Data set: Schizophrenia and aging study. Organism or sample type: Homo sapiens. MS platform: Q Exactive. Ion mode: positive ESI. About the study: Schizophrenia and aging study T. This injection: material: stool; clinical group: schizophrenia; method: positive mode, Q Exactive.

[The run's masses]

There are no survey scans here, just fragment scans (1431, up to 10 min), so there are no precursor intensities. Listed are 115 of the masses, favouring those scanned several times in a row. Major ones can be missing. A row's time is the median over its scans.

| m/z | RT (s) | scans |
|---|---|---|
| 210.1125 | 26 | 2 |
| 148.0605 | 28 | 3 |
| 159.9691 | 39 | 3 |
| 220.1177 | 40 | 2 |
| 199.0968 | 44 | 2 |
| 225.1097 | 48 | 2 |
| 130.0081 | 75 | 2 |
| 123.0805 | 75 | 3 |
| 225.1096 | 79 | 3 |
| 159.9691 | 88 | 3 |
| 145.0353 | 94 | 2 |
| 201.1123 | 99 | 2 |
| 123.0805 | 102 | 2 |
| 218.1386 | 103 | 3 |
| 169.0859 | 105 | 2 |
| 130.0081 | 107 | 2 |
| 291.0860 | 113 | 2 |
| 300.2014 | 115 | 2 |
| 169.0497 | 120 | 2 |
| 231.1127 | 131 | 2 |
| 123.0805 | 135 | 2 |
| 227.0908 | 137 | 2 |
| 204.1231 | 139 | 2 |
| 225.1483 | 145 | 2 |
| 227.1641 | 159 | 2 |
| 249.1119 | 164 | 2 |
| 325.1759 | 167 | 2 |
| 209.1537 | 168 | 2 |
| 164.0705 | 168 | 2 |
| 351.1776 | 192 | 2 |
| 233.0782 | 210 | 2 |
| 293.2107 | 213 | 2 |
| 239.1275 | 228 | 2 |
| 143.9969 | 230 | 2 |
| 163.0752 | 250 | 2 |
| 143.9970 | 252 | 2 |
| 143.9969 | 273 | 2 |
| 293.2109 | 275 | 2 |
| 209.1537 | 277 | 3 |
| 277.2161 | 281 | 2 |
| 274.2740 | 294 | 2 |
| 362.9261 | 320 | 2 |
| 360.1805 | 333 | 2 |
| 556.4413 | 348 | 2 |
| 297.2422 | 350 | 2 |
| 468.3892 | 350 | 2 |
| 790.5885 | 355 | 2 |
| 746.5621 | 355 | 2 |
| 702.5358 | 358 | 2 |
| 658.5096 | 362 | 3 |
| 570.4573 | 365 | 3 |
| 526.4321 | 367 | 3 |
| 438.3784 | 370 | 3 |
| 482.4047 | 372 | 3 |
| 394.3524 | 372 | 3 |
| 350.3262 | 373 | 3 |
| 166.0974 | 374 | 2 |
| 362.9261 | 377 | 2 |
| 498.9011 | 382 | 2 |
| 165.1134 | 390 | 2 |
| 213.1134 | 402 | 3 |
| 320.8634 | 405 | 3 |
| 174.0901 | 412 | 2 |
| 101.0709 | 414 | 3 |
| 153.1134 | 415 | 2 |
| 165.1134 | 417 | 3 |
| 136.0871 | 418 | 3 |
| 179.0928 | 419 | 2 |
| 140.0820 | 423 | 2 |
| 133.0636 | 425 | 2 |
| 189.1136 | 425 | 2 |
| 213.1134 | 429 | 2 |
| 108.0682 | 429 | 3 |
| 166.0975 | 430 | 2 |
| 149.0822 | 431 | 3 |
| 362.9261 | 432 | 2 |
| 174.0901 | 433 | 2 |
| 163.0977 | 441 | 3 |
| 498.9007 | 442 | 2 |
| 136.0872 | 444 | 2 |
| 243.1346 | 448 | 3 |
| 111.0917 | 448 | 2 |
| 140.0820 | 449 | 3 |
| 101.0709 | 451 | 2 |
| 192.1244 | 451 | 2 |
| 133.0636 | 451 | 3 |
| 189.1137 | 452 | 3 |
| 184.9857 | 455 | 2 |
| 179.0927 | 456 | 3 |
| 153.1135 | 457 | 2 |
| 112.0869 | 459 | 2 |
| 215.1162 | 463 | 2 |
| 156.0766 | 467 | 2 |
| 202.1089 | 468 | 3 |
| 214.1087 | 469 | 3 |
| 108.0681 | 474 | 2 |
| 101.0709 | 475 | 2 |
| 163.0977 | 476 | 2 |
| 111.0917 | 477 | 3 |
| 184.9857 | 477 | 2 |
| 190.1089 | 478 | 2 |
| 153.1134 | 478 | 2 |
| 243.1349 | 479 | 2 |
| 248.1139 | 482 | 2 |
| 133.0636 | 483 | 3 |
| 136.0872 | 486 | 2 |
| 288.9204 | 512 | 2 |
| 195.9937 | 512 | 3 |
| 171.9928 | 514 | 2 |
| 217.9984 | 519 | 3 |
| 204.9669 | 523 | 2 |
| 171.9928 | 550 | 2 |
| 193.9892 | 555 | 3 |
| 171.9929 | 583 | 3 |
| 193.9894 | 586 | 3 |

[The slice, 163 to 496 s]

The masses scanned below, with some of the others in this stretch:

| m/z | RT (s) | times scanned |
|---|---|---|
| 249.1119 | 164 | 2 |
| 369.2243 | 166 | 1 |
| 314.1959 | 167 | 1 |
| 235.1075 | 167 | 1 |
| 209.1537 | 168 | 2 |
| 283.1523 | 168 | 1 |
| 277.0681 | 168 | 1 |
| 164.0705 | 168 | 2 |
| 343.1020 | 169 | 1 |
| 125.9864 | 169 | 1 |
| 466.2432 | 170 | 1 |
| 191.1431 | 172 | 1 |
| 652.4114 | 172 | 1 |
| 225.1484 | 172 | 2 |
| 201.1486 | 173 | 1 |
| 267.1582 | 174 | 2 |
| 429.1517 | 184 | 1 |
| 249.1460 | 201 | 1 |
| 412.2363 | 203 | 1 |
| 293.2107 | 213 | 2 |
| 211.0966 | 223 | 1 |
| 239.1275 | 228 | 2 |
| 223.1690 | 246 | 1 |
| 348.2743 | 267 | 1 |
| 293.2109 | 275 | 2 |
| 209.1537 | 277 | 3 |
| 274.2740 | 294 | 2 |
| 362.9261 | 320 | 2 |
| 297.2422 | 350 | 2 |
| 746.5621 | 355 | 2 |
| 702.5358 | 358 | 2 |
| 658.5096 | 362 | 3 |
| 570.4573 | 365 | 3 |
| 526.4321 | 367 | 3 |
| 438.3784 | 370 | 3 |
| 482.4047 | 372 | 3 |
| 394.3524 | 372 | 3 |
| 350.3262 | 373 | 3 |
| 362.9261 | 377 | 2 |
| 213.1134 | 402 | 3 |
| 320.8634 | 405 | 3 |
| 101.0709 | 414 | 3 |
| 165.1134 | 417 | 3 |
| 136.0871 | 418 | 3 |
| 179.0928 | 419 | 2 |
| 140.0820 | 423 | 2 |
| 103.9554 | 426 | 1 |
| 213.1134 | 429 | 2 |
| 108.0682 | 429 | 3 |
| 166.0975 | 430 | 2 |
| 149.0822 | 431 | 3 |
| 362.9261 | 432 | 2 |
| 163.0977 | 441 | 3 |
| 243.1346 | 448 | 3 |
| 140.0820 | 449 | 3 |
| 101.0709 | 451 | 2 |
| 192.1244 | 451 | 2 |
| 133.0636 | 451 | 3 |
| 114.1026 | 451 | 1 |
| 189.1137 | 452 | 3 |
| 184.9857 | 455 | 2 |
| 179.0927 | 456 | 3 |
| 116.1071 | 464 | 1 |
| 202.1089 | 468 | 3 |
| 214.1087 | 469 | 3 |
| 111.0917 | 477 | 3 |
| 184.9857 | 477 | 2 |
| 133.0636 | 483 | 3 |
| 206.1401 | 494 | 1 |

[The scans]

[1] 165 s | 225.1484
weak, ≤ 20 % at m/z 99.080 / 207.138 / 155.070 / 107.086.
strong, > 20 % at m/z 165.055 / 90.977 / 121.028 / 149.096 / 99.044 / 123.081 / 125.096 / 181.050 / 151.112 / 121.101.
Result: C13H21O3+; most likely C13H20O3 as [M+H]+. No structure assigned.
Peak assignments:
  207.138 C13H19O2+
  155.070 C8H11O3+
  151.112 C10H15O+
  149.096 C10H13O+
  125.096 C8H13O+
  123.081 C8H11O+
  121.101 C9H13+
  121.028 C7H5O2+
  107.086 C8H11+
  99.080 C6H11O+
  99.044 C5H7O2+

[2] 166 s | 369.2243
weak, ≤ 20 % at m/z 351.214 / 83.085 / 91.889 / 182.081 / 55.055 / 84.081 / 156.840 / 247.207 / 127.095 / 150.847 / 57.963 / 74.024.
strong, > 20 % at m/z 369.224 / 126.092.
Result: Neutral losses: H2O to 351.214. Fragments with one fitting formula: 126.092 C7H12NO+, 84.081 C5H10N+, 83.085 C6H11+, 74.024 C2H4NO2+, 55.055 C4H7+. Formula: undetermined. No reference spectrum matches.

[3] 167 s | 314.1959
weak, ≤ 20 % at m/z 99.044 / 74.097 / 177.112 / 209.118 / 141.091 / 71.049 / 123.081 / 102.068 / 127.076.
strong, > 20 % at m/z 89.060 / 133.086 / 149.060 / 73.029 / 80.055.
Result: C16H28NO5+; most likely C16H24O5 as [M+NH4]+. No structure assigned.
Peak assignments:
  209.118 C12H17O3+
  177.112 C8H17O4+
  149.060 C9H9O2+
  141.091 C8H13O2+
  133.086 C6H13O3+
  127.076 C7H11O2+
  123.081 C8H11O+
  99.044 C5H7O2+
  89.060 C4H9O2+
  73.029 C3H5O2+
  71.049 C4H7O+

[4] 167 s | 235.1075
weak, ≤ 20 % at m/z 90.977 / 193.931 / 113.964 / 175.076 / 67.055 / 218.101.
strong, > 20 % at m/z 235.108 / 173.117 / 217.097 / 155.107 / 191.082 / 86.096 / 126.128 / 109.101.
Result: The ion is C12H15N2O3+. A better scan would help confirm this.

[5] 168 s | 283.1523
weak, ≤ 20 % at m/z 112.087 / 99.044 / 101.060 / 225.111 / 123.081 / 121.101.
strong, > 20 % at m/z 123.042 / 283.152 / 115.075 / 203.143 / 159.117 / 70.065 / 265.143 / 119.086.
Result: Neutral losses: H2O to 265.143. Fragments with one fitting formula: 159.117 C12H15+, 123.081 C8H11O+, 121.101 C9H13+, 119.086 C9H11+, 115.075 C6H11O2+, 112.087 C5H10N3+, 101.060 C5H9O2+, 99.044 C5H7O2+, 70.065 C4H8N+. Possible markers: 70.065 (proline immonium). Formula: undetermined. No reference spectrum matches.

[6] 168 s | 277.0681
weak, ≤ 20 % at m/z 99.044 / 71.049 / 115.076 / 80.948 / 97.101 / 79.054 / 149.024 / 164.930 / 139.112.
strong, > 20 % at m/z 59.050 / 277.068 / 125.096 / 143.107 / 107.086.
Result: Best ion formula, uncertain: C12H14NaO6+. This ion alone may not settle the call.
Peak assignments:
  277.068 C12H14NaO6+ precursor
  149.024 C8H5O3+
  125.096 C8H13O+
  115.076 C6H11O2+
  107.086 C8H11+
  99.044 C5H7O2+
  79.054 C6H7+
  71.049 C4H7O+
  59.050 C3H7O+

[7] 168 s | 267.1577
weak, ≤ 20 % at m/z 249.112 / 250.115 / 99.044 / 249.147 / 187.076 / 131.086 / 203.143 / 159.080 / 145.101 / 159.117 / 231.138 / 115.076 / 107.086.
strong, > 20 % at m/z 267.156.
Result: Neutral losses: H2O to 249.147, 2 H2O to 231.138, CH2O2 + H2O to 203.143. Fragments with one fitting formula: 159.117 C12H15+, 145.101 C11H13+, 131.086 C10H11+, 115.076 C6H11O2+, 107.086 C8H11+, 99.044 C5H7O2+. Formula: undetermined. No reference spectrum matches.

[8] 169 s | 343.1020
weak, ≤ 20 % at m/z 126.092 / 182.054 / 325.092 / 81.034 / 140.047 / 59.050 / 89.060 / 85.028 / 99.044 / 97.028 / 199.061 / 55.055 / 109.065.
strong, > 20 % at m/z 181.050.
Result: Tentatively COc1cc(C(=O)OCC2OC(O)C(O)C(O)C2O)cc(OC)c1O or a related isomer (C15H20O10, [M+H-H2O]+).
Peak assignments:
  325.092 C15H17O8+
  199.061 C9H11O5+
  181.050 C9H9O4+
  99.044 C5H7O2+
  97.028 C5H5O2+
  89.060 C4H9O2+
  85.028 C4H5O2+
  81.034 C5H5O+
  59.050 C3H7O+
  55.055 C4H7+

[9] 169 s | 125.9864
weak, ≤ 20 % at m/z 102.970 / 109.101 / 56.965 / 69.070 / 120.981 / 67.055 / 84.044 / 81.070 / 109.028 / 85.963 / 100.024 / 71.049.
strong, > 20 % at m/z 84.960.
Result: Probably not a sample metabolite as such: calcium adduct ion, CaC3H4NO2+.

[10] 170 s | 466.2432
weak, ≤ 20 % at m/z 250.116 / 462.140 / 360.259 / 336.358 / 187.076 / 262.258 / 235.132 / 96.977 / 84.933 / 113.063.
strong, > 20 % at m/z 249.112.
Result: Best ion formula, uncertain: C24H36NO8+. A better scan would help confirm this.
Peak assignments:
  249.112 C14H17O4+
  235.132 C14H19O3+
  187.076 C12H11O2+

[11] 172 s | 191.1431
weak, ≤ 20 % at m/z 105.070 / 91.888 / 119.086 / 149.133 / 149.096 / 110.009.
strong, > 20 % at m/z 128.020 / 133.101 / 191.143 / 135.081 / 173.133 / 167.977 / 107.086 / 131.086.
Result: The ion is C13H19O+.
Peak assignments:
  191.143 C13H19O+ precursor
  173.133 C13H17+
  149.133 C11H17+
  149.096 C10H13O+
  135.081 C9H11O+
  133.101 C10H13+
  131.086 C10H11+
  119.086 C9H11+
  107.086 C8H11+
  105.070 C8H9+

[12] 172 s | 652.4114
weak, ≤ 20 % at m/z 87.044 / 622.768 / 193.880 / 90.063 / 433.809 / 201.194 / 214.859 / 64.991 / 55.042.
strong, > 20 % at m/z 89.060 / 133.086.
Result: Likely HO-PEG14-OH, OCCOCCOCCOCCOCCOCCOCCOCCOCCOCCOCCOCCOCCOCCO (C28H58O15, [M+NH4]+). Likely class: Organooxygen compounds.
Chance of each structure for C28H58O15 [M+NH4]+:
  HO-PEG14-OH, OCCOCCOCCOCCOCCOCCOCCOCCOCCOCCOCCOCCOCCOCCO 83%
  none of these 17%
Peak assignments:
  133.086 C6H13O3+
  89.060 C4H9O2+
  87.044 C4H7O2+

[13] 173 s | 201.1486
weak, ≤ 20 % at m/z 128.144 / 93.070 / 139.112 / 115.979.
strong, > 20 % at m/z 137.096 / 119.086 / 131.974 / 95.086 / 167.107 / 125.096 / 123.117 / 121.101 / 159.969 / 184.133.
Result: C11H21O3+; most likely C11H20O3 as [M+H]+. No structure assigned.
Peak assignments:
  167.107 C10H15O2+
  139.112 C9H15O+
  137.096 C9H13O+
  125.096 C8H13O+
  123.117 C9H15+
  121.101 C9H13+
  119.086 C9H11+
  95.086 C7H11+
  93.070 C7H9+

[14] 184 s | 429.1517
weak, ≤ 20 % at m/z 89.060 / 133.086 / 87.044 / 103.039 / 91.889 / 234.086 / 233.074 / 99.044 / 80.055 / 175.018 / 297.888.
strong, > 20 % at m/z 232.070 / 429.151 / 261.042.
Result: The ion is C21H26NaO8+.
Peak assignments:
  429.151 C21H26NaO8+ precursor
  232.070 C11H13NaO4+•
  133.086 C6H13O3+
  103.039 C4H7O3+
  99.044 C5H7O2+
  89.060 C4H9O2+
  87.044 C4H7O2+

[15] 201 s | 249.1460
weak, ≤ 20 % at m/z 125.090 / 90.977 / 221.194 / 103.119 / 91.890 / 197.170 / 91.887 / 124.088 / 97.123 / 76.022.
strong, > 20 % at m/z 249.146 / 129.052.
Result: C13H22NaO3+; most likely C13H22O3 as [M+Na]+. No structure assigned. This ion alone may not settle the call.
Peak assignments:
  249.146 C13H22NaO3+ precursor
  129.052 C4H10NaO3+

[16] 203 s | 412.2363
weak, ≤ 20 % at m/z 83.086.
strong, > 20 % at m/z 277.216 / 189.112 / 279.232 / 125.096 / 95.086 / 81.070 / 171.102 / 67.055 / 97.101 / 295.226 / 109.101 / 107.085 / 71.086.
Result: Best ion formula, uncertain: C18H38NO7S+.
Peak assignments:
  189.112 C9H17O4+
  171.102 C9H15O3+
  125.096 C8H13O+
  109.101 C8H13+
  107.085 C8H11+
  97.101 C7H13+
  95.086 C7H11+
  83.086 C6H11+
  81.070 C6H9+
  71.086 C5H11+
  67.055 C5H7+

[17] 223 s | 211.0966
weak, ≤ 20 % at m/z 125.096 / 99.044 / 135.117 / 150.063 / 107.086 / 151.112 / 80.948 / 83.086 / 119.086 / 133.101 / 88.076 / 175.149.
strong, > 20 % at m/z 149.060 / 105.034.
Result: C11H15O4+; most likely C11H14O4 as [M+H]+. No structure assigned. Likely class: Benzene and substituted derivatives.
Chance of each structure for C11H14O4 [M+H]+:
  2-(2-Hydroxyethoxy)ethyl benzoate, O=C(OCCOCCO)c1ccccc1 37%
  none of these 63%
Peak assignments:
  149.060 C9H9O2+
  133.101 C10H13+
  125.096 C8H13O+
  119.086 C9H11+
  107.086 C8H11+
  105.034 C7H5O+
  99.044 C5H7O2+
  83.086 C6H11+

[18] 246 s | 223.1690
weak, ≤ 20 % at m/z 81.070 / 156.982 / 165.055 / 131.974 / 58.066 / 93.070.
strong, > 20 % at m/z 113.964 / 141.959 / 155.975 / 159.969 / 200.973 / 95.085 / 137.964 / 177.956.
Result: Best ion formula, uncertain: C14H23O2+. Some main peaks are unassigned, so the spectrum may be mixed.

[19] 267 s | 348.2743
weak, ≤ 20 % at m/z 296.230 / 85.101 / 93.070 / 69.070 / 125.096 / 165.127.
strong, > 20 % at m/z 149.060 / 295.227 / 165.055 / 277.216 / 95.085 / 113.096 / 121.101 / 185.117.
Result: C18H38NO5+; most likely C18H34O5 as [M+NH4]+. No structure assigned.
Peak assignments:
  295.227 C18H31O3+
  277.216 C18H29O2+
  185.117 C10H17O3+
  165.127 C11H17O+
  149.060 C9H9O2+
  125.096 C8H13O+
  121.101 C9H13+
  113.096 C7H13O+
  95.085 C7H11+
  93.070 C7H9+
  85.101 C6H13+
  69.070 C5H9+

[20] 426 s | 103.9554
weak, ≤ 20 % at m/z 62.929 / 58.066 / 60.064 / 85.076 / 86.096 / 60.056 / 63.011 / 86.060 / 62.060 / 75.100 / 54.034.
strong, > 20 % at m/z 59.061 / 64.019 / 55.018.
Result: Formula: undetermined. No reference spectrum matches.

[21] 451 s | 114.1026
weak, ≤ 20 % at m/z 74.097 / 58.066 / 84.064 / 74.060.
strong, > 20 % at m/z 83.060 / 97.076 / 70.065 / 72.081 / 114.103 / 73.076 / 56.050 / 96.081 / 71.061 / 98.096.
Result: The ion is C5H12N3+.
Peak assignments:
  114.103 C5H12N3+ precursor
  97.076 C5H9N2+
  83.060 C4H7N2+
  74.097 C4H12N+
  73.076 C3H9N2+
  72.081 C4H10N+
  71.061 C3H7N2+
  70.065 C4H8N+
  58.066 C3H8N+
  56.050 C3H6N+

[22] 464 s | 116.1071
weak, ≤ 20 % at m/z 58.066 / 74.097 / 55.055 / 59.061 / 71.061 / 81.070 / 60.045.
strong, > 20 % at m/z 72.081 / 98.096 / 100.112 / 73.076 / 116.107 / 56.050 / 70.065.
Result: The ion is C6H14NO+.
Peak assignments:
  116.107 C6H14NO+ precursor
  98.096 C6H12N+
  81.070 C6H9+
  74.097 C4H12N+
  72.081 C4H10N+
  70.065 C4H8N+
  60.045 C2H6NO+
  58.066 C3H8N+
  56.050 C3H6N+
  55.055 C4H7+

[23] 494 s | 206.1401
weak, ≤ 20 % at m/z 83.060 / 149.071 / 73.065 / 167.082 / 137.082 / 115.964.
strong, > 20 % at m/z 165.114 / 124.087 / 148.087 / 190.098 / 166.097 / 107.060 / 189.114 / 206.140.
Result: The ion is C10H16N5+.
Peak assignments:
  206.140 C10H16N5+ precursor
  189.114 C10H13N4+
  165.114 C8H13N4+
  148.087 C8H10N3+
  137.082 C6H9N4+
  124.087 C6H10N3+
  107.060 C6H7N2+
  83.060 C4H7N2+

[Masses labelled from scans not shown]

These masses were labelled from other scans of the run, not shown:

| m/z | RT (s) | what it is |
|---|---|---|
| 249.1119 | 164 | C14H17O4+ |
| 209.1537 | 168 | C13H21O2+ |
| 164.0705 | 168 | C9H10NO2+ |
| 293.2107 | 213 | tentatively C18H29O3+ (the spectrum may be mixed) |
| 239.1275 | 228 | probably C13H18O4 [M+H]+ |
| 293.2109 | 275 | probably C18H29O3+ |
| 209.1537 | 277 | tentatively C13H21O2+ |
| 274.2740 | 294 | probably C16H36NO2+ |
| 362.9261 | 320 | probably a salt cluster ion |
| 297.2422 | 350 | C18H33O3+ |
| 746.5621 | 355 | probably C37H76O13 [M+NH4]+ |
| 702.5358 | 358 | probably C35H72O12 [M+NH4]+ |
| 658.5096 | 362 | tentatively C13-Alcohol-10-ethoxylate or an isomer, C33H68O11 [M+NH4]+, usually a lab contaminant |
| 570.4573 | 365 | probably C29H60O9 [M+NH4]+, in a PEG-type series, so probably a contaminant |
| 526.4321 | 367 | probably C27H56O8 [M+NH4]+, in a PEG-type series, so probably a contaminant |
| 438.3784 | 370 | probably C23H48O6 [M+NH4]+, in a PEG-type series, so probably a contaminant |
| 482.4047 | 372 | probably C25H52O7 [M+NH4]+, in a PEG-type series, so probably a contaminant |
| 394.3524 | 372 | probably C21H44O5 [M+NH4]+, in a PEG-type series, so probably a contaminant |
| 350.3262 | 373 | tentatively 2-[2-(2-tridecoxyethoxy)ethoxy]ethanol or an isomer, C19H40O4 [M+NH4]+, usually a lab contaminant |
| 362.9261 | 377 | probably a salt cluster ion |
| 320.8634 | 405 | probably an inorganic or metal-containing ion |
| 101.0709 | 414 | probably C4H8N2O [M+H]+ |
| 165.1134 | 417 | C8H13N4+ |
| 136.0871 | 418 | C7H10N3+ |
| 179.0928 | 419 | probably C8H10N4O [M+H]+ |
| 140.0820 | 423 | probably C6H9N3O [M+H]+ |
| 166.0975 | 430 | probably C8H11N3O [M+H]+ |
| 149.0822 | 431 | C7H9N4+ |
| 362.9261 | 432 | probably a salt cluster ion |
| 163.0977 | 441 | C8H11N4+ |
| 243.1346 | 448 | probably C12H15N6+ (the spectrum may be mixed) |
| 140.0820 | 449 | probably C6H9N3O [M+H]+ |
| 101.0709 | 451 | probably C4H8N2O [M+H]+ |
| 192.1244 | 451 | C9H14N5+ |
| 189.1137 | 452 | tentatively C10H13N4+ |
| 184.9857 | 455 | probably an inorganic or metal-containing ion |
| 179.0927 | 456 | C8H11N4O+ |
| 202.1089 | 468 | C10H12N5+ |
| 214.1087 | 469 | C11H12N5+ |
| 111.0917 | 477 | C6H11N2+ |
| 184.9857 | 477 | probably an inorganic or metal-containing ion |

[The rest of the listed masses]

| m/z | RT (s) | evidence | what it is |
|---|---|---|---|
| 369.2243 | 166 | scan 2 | unassigned |
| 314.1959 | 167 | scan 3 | probably C16H24O5 [M+NH4]+ |
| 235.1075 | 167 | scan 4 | probably C12H15N2O3+ |
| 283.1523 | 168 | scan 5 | unassigned |
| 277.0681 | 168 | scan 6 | tentatively C12H14NaO6+ |
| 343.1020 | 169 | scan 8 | tentatively COc1cc(C(=O)OCC2OC(O)C(O)C(O)C2O)cc(OC)c1O or an isomer, C15H20O10 [M+H-H2O]+ |
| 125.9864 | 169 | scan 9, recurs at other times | probably a calcium adduct ion (perhaps background, or a peak's tail) |
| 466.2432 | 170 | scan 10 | tentatively C24H36NO8+ |
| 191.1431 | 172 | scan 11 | C13H19O+ |
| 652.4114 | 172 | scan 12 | likely HO-PEG14-OH, C28H58O15 [M+NH4]+, usually a lab contaminant |
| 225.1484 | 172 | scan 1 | probably C13H20O3 [M+H]+ |
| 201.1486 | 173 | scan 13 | probably C11H20O3 [M+H]+ |
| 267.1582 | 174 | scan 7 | unassigned |
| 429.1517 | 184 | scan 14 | C21H26NaO8+ |
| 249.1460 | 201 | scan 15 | probably C13H22O3 [M+Na]+ |
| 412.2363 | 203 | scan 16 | tentatively C18H38NO7S+ |
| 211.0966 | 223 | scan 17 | probably C11H14O4 [M+H]+ |
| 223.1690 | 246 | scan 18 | tentatively C14H23O2+ (the spectrum may be mixed) |
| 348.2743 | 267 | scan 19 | probably C18H34O5 [M+NH4]+ |
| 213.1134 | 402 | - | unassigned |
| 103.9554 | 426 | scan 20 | unassigned |
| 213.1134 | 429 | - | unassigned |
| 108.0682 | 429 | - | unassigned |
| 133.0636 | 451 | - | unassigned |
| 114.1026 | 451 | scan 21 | C5H12N3+ |
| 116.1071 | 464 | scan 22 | C6H14NO+ |
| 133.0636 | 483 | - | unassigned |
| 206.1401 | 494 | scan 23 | C10H16N5+ |